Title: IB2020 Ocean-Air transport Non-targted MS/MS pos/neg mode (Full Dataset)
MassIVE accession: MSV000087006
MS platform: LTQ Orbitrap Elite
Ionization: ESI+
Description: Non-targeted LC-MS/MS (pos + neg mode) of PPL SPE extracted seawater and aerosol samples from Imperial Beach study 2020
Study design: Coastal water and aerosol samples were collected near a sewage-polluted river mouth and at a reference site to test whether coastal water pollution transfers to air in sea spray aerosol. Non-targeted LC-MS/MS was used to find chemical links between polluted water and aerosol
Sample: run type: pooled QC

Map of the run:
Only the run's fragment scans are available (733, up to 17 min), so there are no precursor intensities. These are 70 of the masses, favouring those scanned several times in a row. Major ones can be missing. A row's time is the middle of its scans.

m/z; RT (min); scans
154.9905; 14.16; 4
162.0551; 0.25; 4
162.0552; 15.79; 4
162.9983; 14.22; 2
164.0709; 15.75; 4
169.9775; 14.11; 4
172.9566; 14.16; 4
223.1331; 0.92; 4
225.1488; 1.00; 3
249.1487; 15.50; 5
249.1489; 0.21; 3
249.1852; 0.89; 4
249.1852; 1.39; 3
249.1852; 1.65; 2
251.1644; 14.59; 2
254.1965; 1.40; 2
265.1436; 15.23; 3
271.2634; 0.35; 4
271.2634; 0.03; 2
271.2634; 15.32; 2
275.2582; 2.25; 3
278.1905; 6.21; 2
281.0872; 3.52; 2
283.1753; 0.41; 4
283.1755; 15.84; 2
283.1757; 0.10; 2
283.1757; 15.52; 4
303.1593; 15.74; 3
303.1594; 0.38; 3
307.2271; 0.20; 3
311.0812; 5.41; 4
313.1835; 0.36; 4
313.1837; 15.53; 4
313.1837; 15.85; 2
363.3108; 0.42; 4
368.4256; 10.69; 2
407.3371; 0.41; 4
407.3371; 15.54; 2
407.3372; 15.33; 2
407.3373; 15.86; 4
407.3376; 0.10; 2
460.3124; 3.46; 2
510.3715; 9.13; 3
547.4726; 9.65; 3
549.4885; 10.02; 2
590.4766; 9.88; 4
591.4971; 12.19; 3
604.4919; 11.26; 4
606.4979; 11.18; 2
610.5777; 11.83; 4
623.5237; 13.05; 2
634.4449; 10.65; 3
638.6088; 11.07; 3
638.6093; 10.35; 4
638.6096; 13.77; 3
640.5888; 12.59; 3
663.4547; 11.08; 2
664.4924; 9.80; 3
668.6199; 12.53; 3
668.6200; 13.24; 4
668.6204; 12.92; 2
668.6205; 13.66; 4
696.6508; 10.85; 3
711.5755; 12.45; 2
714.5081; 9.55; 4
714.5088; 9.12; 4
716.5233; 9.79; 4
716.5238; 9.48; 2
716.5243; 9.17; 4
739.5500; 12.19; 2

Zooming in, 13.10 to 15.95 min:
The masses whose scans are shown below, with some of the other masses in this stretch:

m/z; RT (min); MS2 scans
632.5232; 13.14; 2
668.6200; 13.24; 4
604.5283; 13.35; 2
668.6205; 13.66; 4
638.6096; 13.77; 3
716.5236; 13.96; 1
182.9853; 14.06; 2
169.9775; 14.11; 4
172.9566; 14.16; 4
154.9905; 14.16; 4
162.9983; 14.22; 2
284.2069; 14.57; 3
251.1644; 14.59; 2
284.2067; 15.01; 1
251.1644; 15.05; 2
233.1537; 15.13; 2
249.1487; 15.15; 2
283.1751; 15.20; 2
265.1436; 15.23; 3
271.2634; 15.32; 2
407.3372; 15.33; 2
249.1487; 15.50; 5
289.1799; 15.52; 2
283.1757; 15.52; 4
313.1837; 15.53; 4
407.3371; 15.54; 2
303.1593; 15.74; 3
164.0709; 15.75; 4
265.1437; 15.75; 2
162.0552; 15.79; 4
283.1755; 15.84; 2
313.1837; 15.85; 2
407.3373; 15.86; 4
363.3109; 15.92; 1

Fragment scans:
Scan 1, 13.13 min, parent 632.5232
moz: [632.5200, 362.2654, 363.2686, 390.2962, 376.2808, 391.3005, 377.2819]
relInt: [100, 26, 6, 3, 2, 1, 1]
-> Ion C37H71NNaO5+, likely [M+Na]+ of C37H71NO5; structure open. Estimated probability 0.91. Likely class: Carboxylic acids and derivatives.
Peak formulas, by exact mass: 632.5200 = C37H71NNaO5+ (precursor) | 390.2962 = C22H41NNaO3+ | 376.2808 = C21H39NNaO3+ | 362.2654 = C20H37NNaO3+
Possible structures for C37H71NO5 [M+Na]+ (probability): 2-(9-heptadecanoyloxyoctadecanoylamino)acetic acid, CCCCCCCCCCCCCCCCC(=O)OC(CCCCCCCCC)CCCCCCCC(=O)NCC(=O)O, p=0.46 | CC(C)CCCCCCCCCCCCCC(=O)OC(CCCCCCCCCCCCC(C)C)CC(=O)NCC(=O)O (in silico), p=0.04 | other, p=0.50

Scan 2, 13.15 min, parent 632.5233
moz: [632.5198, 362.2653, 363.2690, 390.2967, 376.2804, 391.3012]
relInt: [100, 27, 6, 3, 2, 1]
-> Ion C37H71NNaO5+, likely [M+Na]+ of C37H71NO5; structure open. Estimated probability 0.91.
Peak formulas, by exact mass: 632.5198 = C37H71NNaO5+ (precursor) | 390.2967 = C22H41NNaO3+ | 376.2804 = C21H39NNaO3+ | 362.2653 = C20H37NNaO3+
Possible structures for C37H71NO5 [M+Na]+ (probability): 2-(9-heptadecanoyloxyoctadecanoylamino)acetic acid, CCCCCCCCCCCCCCCCC(=O)OC(CCCCCCCCC)CCCCCCCC(=O)NCC(=O)O, p=0.46 | CC(C)CCCCCCCCCCCCCC(=O)OC(CCCCCCCCCCCCC(C)C)CC(=O)NCC(=O)O (in silico), p=0.04 | other, p=0.50

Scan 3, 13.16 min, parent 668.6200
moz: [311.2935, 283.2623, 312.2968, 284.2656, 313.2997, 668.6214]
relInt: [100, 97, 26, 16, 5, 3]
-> Tentative composition C41H82NO5+.
Peak formulas, by exact mass: 668.6214 = C41H82NO5+ (precursor) | 311.2935 = C20H39O2+ | 283.2623 = C18H35O2+

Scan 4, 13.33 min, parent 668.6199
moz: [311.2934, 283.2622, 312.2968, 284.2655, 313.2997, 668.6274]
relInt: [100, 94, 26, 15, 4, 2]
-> Tentative composition C41H82NO5+.
Peak formulas, by exact mass: 311.2934 = C20H39O2+ | 283.2622 = C18H35O2+

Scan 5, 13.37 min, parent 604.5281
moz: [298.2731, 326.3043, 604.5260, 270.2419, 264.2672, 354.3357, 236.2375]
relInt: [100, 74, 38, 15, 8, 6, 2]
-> Ranked ion formulas (unconfirmed): C36H71NNaO4+ 0.12. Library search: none.

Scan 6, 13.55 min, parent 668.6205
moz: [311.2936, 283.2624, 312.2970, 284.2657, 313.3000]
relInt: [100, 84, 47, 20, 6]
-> Tentative composition C41H82NO5+.
Peak formulas, by exact mass: 311.2936 = C20H39O2+ | 283.2624 = C18H35O2+

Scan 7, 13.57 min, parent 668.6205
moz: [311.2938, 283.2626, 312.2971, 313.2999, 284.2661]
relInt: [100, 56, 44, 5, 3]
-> Tentative composition C41H82NO5+.
Peak formulas, by exact mass: 311.2938 = C20H39O2+ | 283.2626 = C18H35O2+

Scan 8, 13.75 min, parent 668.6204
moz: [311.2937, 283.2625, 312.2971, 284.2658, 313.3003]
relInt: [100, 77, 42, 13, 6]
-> Tentative composition C41H82NO5+.
Peak formulas, by exact mass: 311.2937 = C20H39O2+ | 283.2625 = C18H35O2+

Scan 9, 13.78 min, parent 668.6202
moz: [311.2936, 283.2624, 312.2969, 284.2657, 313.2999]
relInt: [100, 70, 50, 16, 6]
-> Tentative composition C41H82NO5+.
Peak formulas, by exact mass: 311.2936 = C20H39O2+ | 283.2624 = C18H35O2+

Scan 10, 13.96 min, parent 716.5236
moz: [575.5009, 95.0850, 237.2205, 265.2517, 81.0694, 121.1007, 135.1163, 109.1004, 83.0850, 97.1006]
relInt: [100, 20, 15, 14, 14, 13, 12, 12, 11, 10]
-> PE 34:2, C39H74NO8P, [M+H]+; phosphatidylethanolamine by its class-specific fragments.
Peak formulas, by exact mass: 575.5009 = C37H67O4+ | 265.2517 = C18H33O+ | 237.2205 = C16H29O+ | 135.1163 = C10H15+ | 121.1007 = C9H13+ | 109.1004 = C8H13+ | 97.1006 = C7H13+ | 95.0850 = C7H11+ | 83.0850 = C6H11+ | 81.0694 = C6H9+

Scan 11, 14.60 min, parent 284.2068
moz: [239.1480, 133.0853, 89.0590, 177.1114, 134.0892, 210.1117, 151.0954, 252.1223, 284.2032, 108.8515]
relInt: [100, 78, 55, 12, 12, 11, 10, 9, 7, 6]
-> Ion C12H30NO6+, likely [M+NH4]+ of C12H26O6; structure open. Estimated probability 0.90.
Peak formulas, by exact mass: 284.2032 = C12H30NO6+ (precursor) | 239.1480 = C10H23O6+ (loss of C2H7N) | 151.0954 = C6H15O4+ | 133.0853 = C6H13O3+ | 89.0590 = C4H9O2+
Possible structures for C12H26O6 [M+NH4]+ (probability): 3,6,9,12,15-Pentaoxaheptadecan-1-ol, CCOCCOCCOCCOCCOCCO, p=0.33 | other, p=0.67

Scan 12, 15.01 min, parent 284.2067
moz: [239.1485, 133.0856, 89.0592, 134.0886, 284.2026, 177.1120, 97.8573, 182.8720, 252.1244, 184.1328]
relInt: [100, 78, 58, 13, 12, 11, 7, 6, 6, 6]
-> Ion C12H30NO6+, likely [M+NH4]+ of C12H26O6; structure open. Estimated probability 0.90. Likely class: Organooxygen compounds.
Peak formulas, by exact mass: 284.2026 = C12H30NO6+ (precursor) | 239.1485 = C10H23O6+ (loss of C2H7N) | 184.1328 = C10H18NO2+ | 133.0856 = C6H13O3+ | 89.0592 = C4H9O2+
Possible structures for C12H26O6 [M+NH4]+ (probability): 3,6,9,12,15-Pentaoxaheptadecan-1-ol, CCOCCOCCOCCOCCOCCO, p=0.33 | other, p=0.67

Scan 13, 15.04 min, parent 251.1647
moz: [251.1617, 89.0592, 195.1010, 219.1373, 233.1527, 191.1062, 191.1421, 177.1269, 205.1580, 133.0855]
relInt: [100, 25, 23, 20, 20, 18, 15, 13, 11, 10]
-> Ion formula C15H23O3+; adduct and structure open. Estimated probability 1.00.
Peak formulas, by exact mass: 251.1617 = C15H23O3+ (precursor) | 233.1527 = C15H21O2+ (loss of H2O) | 219.1373 = C14H19O2+ (loss of CH4O) | 205.1580 = C14H21O+ (loss of CH2O2) | 195.1010 = C11H15O3+ (loss of C4H8) | 191.1421 = C13H19O+ (loss of C2H4O2) | 191.1062 = C12H15O2+ (loss of C3H8O) | 177.1269 = C12H17O+ (loss of C3H6O2)

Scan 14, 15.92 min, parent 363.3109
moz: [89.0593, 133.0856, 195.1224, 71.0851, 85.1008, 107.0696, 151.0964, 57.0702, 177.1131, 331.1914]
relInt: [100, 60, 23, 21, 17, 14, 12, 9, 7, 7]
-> Likely 3,6,9,12-Tetraoxatetracosan-1-ol, CCCCCCCCCCCCOCCOCCOCCOCCO or a close isomer (C20H42O5, [M+H]+). Estimated probability 0.88. Likely class: Organooxygen compounds.
Peak formulas, by exact mass: 195.1224 = C8H19O5+ | 151.0964 = C6H15O4+ | 107.0696 = C4H11O3+ | 85.1008 = C6H13+ | 71.0851 = C5H11+ | 57.0702 = C4H9+
Possible structures for C20H42O5 [M+H]+ (probability): 3,6,9,12-Tetraoxatetracosan-1-ol, CCCCCCCCCCCCOCCOCCOCCOCCO, p=0.41 | other, p=0.59

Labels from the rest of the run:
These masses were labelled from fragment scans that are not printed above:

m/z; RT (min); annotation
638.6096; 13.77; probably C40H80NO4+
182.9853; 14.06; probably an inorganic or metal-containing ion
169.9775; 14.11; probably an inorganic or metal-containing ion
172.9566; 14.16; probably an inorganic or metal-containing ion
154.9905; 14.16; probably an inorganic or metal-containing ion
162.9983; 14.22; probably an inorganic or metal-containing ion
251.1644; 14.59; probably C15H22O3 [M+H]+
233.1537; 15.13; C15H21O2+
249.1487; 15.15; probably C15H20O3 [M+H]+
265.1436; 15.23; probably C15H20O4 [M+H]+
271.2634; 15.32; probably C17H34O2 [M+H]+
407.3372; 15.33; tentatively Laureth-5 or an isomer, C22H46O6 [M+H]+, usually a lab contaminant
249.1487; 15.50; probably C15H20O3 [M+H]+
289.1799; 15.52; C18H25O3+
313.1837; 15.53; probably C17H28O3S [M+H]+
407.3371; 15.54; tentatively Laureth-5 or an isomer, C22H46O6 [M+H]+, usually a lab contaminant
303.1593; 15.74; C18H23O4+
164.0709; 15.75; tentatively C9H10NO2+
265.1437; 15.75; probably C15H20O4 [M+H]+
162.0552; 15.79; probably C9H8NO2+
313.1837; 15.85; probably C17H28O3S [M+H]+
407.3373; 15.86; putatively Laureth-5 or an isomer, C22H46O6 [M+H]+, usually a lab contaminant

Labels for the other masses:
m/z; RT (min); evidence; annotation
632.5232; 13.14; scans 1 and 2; probably C37H71NO5 [M+Na]+
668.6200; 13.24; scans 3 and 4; tentatively C41H82NO5+
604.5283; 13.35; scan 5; not assigned
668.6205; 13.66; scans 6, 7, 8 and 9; tentatively C41H82NO5+
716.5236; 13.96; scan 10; PE 34:2, C39H74NO8P [M+H]+
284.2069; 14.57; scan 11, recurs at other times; probably C12H26O6 [M+NH4]+ (perhaps background, or a peak's tail)
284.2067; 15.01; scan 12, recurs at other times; probably C12H26O6 [M+NH4]+ (perhaps background, or a peak's tail)
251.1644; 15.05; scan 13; C15H23O3+
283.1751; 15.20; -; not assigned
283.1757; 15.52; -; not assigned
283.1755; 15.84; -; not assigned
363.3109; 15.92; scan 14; likely 3,6,9,12-Tetraoxatetracosan-1-ol or an isomer, C20H42O5 [M+H]+, usually a lab contaminant